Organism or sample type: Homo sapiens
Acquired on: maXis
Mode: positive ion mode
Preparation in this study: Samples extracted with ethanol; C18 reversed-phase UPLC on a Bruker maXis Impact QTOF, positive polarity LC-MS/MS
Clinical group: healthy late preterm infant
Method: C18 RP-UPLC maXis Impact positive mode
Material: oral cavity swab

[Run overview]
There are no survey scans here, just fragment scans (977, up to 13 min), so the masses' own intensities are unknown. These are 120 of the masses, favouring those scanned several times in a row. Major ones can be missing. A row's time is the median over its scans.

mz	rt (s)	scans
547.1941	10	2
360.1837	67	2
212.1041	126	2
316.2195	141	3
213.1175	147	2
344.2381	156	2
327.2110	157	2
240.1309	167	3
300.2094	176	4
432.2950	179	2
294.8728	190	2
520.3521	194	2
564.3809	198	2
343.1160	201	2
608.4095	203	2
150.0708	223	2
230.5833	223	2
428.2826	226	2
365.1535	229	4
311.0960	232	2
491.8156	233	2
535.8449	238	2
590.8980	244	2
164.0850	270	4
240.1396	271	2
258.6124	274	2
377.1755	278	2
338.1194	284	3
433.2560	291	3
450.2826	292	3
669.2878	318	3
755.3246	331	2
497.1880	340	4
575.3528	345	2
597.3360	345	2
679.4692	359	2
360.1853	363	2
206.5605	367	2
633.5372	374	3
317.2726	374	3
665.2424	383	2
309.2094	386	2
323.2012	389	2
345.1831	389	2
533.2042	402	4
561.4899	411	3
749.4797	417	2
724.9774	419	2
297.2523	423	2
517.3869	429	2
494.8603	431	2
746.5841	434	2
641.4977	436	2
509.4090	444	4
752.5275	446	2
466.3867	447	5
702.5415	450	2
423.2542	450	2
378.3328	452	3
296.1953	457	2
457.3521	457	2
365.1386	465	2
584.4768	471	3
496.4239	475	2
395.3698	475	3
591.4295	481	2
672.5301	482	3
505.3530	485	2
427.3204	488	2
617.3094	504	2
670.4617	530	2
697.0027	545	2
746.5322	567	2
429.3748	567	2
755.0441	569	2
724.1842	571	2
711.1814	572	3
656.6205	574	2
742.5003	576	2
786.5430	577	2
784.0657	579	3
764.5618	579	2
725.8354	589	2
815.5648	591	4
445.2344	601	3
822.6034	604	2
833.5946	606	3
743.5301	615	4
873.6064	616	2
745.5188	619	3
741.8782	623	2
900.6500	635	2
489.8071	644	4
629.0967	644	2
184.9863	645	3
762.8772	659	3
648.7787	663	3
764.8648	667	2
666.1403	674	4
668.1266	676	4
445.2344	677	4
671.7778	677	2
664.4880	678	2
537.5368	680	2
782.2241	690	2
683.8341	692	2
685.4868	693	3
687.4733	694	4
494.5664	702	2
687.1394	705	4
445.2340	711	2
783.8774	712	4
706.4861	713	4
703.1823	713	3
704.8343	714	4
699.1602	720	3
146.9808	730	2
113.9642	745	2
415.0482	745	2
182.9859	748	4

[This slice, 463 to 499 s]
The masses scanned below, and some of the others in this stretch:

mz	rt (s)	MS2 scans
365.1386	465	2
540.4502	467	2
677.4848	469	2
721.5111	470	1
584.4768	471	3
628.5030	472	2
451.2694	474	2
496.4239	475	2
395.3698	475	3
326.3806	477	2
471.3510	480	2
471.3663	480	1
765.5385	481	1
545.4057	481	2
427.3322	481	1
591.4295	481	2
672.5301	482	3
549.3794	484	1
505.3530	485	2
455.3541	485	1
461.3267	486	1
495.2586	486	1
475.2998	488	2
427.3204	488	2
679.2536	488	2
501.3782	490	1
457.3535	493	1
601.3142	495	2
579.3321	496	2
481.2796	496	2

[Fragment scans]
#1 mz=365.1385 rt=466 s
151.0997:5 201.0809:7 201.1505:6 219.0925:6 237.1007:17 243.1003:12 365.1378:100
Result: Tentative composition C20H22NaO5+. This scan alone may not settle the call.

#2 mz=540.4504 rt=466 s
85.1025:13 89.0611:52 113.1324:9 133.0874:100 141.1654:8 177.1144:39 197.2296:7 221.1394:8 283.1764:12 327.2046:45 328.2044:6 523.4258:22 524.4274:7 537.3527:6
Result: Tentative composition C28H62NO8+. This scan alone may not settle the call. Confidence 0.70.
Assigned peaks:
523.4258 C28H59O8+ (NH3 lost)
327.2046 C14H31O8+
283.1764 C12H27O7+
141.1654 C10H21+
113.1324 C8H17+
85.1025 C6H13+

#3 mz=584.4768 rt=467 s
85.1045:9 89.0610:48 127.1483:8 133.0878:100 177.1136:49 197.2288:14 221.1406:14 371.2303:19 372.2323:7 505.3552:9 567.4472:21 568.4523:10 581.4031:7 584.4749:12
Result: Tentatively CCCCCCCCCCCCCCOCCOCCOCCOCCOCCOCCOCCOCCO or a related isomer (C30H62O9, [M+NH4]+). Confidence 0.56. Likely class: Organooxygen compounds. This scan alone may not settle the call.
Assigned peaks:
584.4749 precursor
567.4472 C30H63O9+ (NH3 lost)
371.2303 C16H35O9+
221.1406 C10H21O5+
197.2288 C14H29+
177.1136 C8H17O4+
133.0878 C6H13O3+
127.1483 C9H19+
89.0610 C4H9O2+

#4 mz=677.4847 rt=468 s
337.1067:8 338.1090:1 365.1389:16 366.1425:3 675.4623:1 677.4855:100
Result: Tentative composition C34H70NaO11+. Another ion of the same compound would help confirm this.

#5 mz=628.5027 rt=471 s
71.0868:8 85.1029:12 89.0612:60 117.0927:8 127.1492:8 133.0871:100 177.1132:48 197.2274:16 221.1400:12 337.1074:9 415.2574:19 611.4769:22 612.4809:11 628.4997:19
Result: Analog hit: Polidocanol | CCCCCCCCCCCCOCCOCCOCCOCCOCCOCCOCCOCCOCCO | [M+NH4]+ | delta +28.0313 | +C2H4. Likely C32H66O10, observed as [M+NH4]+. Probably C2H4 more (chain two carbons longer, or two methyls); the site is not known. The link is tentative.
Assigned peaks:
628.4997 precursor
611.4769 C32H67O10+ (NH3 lost)
415.2574 C18H39O10+
221.1400 C10H21O5+
197.2274 C14H29+
177.1132 C8H17O4+
133.0871 C6H13O3+
127.1492 C9H19+
117.0927 C6H13O2+
89.0612 C4H9O2+
85.1029 C6H13+
71.0868 C5H11+

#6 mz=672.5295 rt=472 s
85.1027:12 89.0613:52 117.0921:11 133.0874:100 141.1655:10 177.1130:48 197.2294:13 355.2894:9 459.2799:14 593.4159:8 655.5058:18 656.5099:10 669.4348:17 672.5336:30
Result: Tentative composition C34H74NO11+. This scan alone may not settle the call. Confidence 0.70.
Candidates for C34H70O11 [M+NH4]+, with the chance of each:
CCCCCCCCCCCCCCOCCOCCOCCOCCOCCOCCOCCOCCOCCOCCO, p=15%
other, p=85%
Assigned peaks:
672.5336 precursor
655.5058 C34H71O11+ (NH3 lost)
459.2799 C20H43O11+
177.1130 C8H17O4+
141.1655 C10H21+
133.0874 C6H13O3+
117.0921 C6H13O2+
89.0613 C4H9O2+
85.1027 C6H13+

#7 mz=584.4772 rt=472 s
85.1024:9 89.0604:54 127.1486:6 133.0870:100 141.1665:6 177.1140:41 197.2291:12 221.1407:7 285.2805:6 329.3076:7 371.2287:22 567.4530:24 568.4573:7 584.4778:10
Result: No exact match. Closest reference: Polidocanol, CCCCCCCCCCCCOCCOCCOCCOCCOCCOCCOCCOCCOCCO ([M+NH4]+ 600.4681), shifted by -15.9949 (-O). Likely C30H62O9, observed as [M+NH4]+. The scaffold is a hypothesis.
Assigned peaks:
584.4778 precursor
567.4530 C30H63O9+ (NH3 lost)
371.2287 C16H35O9+
285.2805 C18H37O2+
221.1407 C10H21O5+
197.2291 C14H29+
177.1140 C8H17O4+
133.0870 C6H13O3+
127.1486 C9H19+
89.0604 C4H9O2+
85.1024 C6H13+

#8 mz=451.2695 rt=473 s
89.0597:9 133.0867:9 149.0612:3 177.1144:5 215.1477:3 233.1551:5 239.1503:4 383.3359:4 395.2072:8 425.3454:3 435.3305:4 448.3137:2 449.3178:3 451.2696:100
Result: C23H40NaO7+; most likely C23H40O7 as [M+Na]+. No structure assigned. Another ion of the same compound would help confirm this. Confidence 0.77.
Assigned peaks:
451.2696 precursor
395.2072 C19H32NaO7+ (C4H8 lost)
239.1503 C10H23O6+
233.1551 C15H21O2+
177.1144 C8H17O4+
149.0612 C9H9O2+
133.0867 C6H13O3+
89.0597 C4H9O2+

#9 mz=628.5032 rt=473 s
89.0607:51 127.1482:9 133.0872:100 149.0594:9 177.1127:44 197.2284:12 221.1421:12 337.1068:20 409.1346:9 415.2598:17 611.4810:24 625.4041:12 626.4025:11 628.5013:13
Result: C32H70NO10+; most likely C32H66O10 as [M+NH4]+. No structure assigned. Confidence 0.94. Likely class: Organooxygen compounds.
Candidates for C32H66O10 [M+NH4]+, with the chance of each:
CCCCCCCCCCCCCCOCCOCCOCCOCCOCCOCCOCCOCCOCCO, p=49%
other, p=51%
Assigned peaks:
628.5013 precursor
611.4810 C32H67O10+ (NH3 lost)
197.2284 C14H29+
177.1127 C8H17O4+
149.0594 C9H9O2+
133.0872 C6H13O3+
127.1482 C9H19+
89.0607 C4H9O2+

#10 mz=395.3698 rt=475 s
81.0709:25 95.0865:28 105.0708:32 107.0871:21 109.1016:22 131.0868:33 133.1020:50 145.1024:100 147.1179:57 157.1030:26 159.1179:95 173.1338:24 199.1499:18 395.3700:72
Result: Tentative composition C29H47+. Confidence 0.88. Likely class: Steroids and steroid derivatives.
Candidates, with the chance of each:
Ikshusterol, CCC(CCC(C)C1CCC2C3C(O)C=C4CC(O)CCC4(C)C3CCC12C)C(C)C as [M+H-2H2O]+, p=19%
Stigmast-4-ene-3,6-diol, CCC(CCC(C)C1CCC2C3CC(O)C4=CC(O)CCC4(C)C3CCC12C)C(C)C as [M+H-2H2O]+, p=4%
CCC(CCC(C)C1CCC2C3C=CC4=CC=CCC4(C)C3CCC12C)C(C)C as [M+H]+, p=4%
other, p=73%
Assigned peaks:
395.3700 precursor
199.1499 C15H19+ (C14H28 lost)
173.1338 C13H17+
159.1179 C12H15+
157.1030 C12H13+
147.1179 C11H15+
145.1024 C11H13+
133.1020 C10H13+
131.0868 C10H11+
109.1016 C8H13+
107.0871 C8H11+
105.0708 C8H9+
95.0865 C7H11+
81.0709 C6H9+

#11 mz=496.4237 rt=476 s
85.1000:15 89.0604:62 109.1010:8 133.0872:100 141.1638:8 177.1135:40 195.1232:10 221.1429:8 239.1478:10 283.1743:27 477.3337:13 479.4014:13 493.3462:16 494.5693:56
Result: C26H58NO7+; most likely C26H54O7 as [M+NH4]+. No structure assigned. This scan alone may not settle the call. Confidence 0.85.
Candidates for C26H54O7 [M+NH4]+, with the chance of each:
3,6,9,12,15,18-Hexaoxadotriacontan-1-ol, CCCCCCCCCCCCCCOCCOCCOCCOCCOCCOCCO, p=28%
CCCCCCCCCCCCC(C)OCCOCCOCCOCCOCCOCCO (in silico), p=5%
other, p=67%
Assigned peaks:
283.1743 C12H27O7+
239.1478 C10H23O6+
195.1232 C8H19O5+
141.1638 C10H21+
109.1010 C8H13+
85.1000 C6H13+

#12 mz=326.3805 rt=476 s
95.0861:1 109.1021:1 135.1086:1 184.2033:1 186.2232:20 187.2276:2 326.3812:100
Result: [M]+ of C22H48N: Didecyl-dimethylammonium, CCCCCCCCCC[N+](C)(C)CCCCCCCCCC, or an isomer much like it. Confidence 0.96.
Assigned peaks:
326.3812 precursor
186.2232 C12H28N+ (C10H20 lost)

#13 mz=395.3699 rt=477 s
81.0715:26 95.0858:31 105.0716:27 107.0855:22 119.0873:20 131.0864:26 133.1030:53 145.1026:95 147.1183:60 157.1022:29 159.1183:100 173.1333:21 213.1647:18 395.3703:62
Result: C29H47+; most likely C29H50O2 as [M+H-2H2O]+. No structure assigned. Confidence 0.90.
Assigned peaks:
395.3703 precursor
213.1647 C16H21+ (C13H26 lost)
173.1333 C13H17+
159.1183 C12H15+
157.1022 C12H13+
147.1183 C11H15+
145.1026 C11H13+
133.1030 C10H13+
131.0864 C10H11+
119.0873 C9H11+
107.0855 C8H11+
105.0716 C8H9+
95.0858 C7H11+
81.0715 C6H9+

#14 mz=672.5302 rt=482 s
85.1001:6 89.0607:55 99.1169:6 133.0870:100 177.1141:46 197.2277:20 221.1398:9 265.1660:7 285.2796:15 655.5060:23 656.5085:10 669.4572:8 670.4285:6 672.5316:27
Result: C34H74NO11+; most likely C34H70O11 as [M+NH4]+. No structure assigned. This scan alone may not settle the call. Confidence 0.71.
Candidates for C34H70O11 [M+NH4]+, with the chance of each:
CCCCCCCCCCCCCCOCCOCCOCCOCCOCCOCCOCCOCCOCCOCCO, p=24%
CCCCCCCOCCOCCOCCOCCOCCOCCOCCOCCOCCOCCOCCCCCCC, p=4%
CCCCCCCCOCCOCCOCCOCCOCCOCCOCCOCCOCCOCCOCCCCCC, p=3%
other, p=69%
Assigned peaks:
672.5316 precursor
655.5060 C34H71O11+ (NH3 lost)
285.2796 C18H37O2+
265.1660 C12H25O6+
221.1398 C10H21O5+
197.2277 C14H29+
177.1141 C8H17O4+
133.0870 C6H13O3+
99.1169 C7H15+
89.0607 C4H9O2+
85.1001 C6H13+

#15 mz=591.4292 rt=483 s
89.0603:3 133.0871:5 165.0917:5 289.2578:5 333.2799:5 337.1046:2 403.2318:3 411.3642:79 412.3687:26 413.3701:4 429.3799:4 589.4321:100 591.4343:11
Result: Tentative composition C35H59O7+. Confidence 0.72.
Candidates for C35H58O7 [M+H]+, with the chance of each:
CCC(CCC(C)C1CCC2C3C(=O)C=C4CC(OC5OC(CO)C(O)C(O)C5O)CCC4(C)C3CCC12C)C(C)C, p=29%
other, p=71%
Assigned peaks:
411.3642 C29H47O+ (C6H12O6 lost)
333.2799 C22H37O2+
165.0917 C10H13O2+

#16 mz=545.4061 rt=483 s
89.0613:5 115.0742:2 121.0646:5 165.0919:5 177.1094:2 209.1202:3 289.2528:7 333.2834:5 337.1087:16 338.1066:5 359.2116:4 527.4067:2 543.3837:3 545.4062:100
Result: Tentative composition C28H58NaO8+. Another ion of the same compound would help confirm this.

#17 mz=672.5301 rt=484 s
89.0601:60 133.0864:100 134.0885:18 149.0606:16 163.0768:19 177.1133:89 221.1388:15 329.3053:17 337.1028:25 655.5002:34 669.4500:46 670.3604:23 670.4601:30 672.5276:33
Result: C34H74NO11+; most likely C34H70O11 as [M+NH4]+. No structure assigned. Confidence 0.78. Likely class: Organooxygen compounds. This scan alone may not settle the call.
Candidates for C34H70O11 [M+NH4]+, with the chance of each:
CCCCCCCCCCCCCCOCCOCCOCCOCCOCCOCCOCCOCCOCCOCCO, p=35%
other, p=65%
Assigned peaks:
672.5276 precursor
655.5002 C34H71O11+ (NH3 lost)
329.3053 C20H41O3+
221.1388 C10H21O5+
177.1133 C8H17O4+
163.0768 C10H11O2+
149.0606 C9H9O2+
133.0864 C6H13O3+
89.0601 C4H9O2+

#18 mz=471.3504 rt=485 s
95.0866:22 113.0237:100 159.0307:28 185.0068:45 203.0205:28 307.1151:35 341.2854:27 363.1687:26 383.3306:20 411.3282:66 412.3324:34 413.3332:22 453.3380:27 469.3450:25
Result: Tentative composition C30H47O4+. This scan alone may not settle the call. Confidence 0.73.
Assigned peaks:
453.3380 C30H45O3+ (H2O lost)
411.3282 C28H43O2+ (C2H4O2 lost)
383.3306 C27H43O+ (C3H4O3 lost)
341.2854 C24H37O+ (C6H10O3 lost)
113.0237 C5H5O3+
95.0866 C7H11+

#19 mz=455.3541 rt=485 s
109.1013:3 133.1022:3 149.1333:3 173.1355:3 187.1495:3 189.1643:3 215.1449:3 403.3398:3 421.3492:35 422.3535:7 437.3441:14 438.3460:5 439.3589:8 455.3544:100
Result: C30H47O3+; most likely C30H46O3 as [M+H]+. No structure assigned.

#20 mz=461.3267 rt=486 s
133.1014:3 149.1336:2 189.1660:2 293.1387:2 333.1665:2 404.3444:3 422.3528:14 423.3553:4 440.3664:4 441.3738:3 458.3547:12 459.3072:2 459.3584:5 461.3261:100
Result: Fragments with one fitting formula: 149.1336 C11H17+.

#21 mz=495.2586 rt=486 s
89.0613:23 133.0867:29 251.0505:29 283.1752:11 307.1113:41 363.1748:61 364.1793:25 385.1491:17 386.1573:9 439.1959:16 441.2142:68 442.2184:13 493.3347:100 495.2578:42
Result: Losses from the precursor: C4H8 to 439.1959. Fragments with one fitting formula: 89.0613 C4H9O2+. Commonly read as 89.0613 (polyethylene glycol unit), though other structures fit.

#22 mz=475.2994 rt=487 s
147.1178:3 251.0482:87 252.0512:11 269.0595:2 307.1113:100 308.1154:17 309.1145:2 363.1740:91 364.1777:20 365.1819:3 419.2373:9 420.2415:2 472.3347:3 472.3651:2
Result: C28H44O4P+; most likely C28H43O4P as [M+H]+. No structure assigned. Confidence 0.90. Likely class: Organic phosphoric acids and derivatives.
Assigned peaks:
419.2373 C24H36O4P+ (C4H8 lost)
363.1740 C20H28O4P+ (C8H16 lost)
307.1113 C16H20O4P+ (C12H24 lost)

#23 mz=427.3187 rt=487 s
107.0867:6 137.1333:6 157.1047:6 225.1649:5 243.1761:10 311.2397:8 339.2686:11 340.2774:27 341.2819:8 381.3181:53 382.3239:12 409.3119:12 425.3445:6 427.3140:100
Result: Tentative formulas, best first: C28H43O3+, score 0.81. If C28H43O3+: fragment formulas: 409.3119 C28H41O2+, 381.3181 C27H41O+, 339.2686 C24H35O+, 311.2397 C22H31O+, 243.1761 C17H23O+, 225.1649 C17H21+, 137.1333 C10H17+, 107.0867 C8H11+. Losses from the precursor: H2O to 409.3119.

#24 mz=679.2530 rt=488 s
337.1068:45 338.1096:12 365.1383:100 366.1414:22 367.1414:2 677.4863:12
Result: Tentative formulas, best first: C40H39O10+, score 0.14.

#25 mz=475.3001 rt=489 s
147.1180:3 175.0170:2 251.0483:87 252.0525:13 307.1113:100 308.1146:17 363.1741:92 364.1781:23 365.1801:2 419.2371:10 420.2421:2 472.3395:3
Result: C28H44O4P+; most likely C28H43O4P as [M+H]+. No structure assigned. Confidence 0.90. Likely class: Organic phosphoric acids and derivatives.
Assigned peaks:
419.2371 C24H36O4P+ (C4H8 lost)
363.1741 C20H28O4P+ (C8H16 lost)
307.1113 C16H20O4P+ (C12H24 lost)

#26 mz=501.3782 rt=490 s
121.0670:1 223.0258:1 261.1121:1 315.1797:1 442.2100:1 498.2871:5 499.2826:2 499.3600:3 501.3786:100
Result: Tentative composition C26H54NaO7+. Another ion of the same compound would help confirm this.

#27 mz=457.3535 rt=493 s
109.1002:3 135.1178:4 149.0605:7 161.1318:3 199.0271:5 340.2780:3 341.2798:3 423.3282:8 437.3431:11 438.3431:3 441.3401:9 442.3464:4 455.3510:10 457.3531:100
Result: Fragments with one fitting formula: 135.1178 C10H15+.

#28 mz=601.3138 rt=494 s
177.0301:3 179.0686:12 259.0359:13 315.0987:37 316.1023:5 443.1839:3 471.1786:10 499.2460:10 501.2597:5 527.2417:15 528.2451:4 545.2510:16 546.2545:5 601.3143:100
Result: C28H51NaO10P+; most likely C28H51O10P as [M+Na]+. No structure assigned. This scan alone may not settle the call. Confidence 0.79.
Assigned peaks:
601.3143 precursor
545.2510 C24H43NaO10P+ (C4H8 lost)
527.2417 C24H41NaO9P+ (C4H10O lost)
471.1786 C20H33NaO9P+ (C8H18O lost)
443.1839 C19H33NaO8P+ (C9H18O2 lost)

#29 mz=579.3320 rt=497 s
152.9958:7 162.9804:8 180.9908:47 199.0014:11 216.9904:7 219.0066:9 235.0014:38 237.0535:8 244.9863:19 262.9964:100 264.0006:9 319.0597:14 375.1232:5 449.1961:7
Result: Elutes with scan 28, and the two masses fit one molecule, C28H51O10P, as [M+Na]+ there and [M+H]+ here. So this ion is probably C28H52O10P+.
Candidates for C28H51O10P [M+H]+, with the chance of each:
CCCCOC(=O)CC(C(=O)OCCCC)P(=O)(OCCCC)C(CC(=O)OCCCC)C(=O)OCCCC (in silico), p=13%
other, p=87%
Assigned peaks:
449.1961 C20H34O9P+ (C8H18O lost)
244.9863 C8H6O7P+
216.9904 C7H6O6P+
180.9908 C4H6O6P+
162.9804 C4H4O5P+
152.9958 C3H6O5P+

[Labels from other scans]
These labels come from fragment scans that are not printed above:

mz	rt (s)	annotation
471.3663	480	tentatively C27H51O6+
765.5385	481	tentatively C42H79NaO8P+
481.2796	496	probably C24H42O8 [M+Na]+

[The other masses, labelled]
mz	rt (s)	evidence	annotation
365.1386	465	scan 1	tentatively C20H22NaO5+
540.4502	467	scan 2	tentatively C28H62NO8+, in a PEG-type series, so probably a contaminant
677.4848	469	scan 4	tentatively C34H70NaO11+
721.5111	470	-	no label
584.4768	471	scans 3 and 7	tentatively CCCCCCCCCCCCCCOCCOCCOCCOCCOCCOCCOCCOCCO or an isomer, C30H62O9 [M+NH4]+, usually a lab contaminant
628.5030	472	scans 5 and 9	probably C32H66O10 [M+NH4]+, in a PEG-type series, so probably a contaminant
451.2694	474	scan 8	probably C23H40O7 [M+Na]+
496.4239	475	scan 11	probably C26H54O7 [M+NH4]+, in a PEG-type series, so probably a contaminant
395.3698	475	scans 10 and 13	probably C29H50O2 [M+H-2H2O]+
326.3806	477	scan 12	Didecyl-dimethylammonium or an isomer, C22H48N [M]+, usually a lab contaminant
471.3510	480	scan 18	tentatively C30H47O4+
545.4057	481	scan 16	tentatively C28H58NaO8+
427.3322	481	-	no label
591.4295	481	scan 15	tentatively C35H59O7+
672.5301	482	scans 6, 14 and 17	probably C34H70O11 [M+NH4]+, in a PEG-type series, so probably a contaminant
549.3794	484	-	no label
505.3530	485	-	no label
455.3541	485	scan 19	probably C30H46O3 [M+H]+
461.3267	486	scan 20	no label
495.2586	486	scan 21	no label
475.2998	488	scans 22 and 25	probably C28H43O4P [M+H]+
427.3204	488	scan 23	no label
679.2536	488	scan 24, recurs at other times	no label (perhaps background, or a peak's tail)
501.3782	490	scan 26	tentatively C26H54NaO7+
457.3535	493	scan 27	no label
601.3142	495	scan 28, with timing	probably [M+Na]+ of the molecule that gives 579.3321 (C28H51O10P)
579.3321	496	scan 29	probably C28H51O10P [M+H]+

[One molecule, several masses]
- At 496 s, 2 masses probably come from one molecule, C28H51O10P: 579.3321 [M+H]+ and 601.3142 [M+Na]+.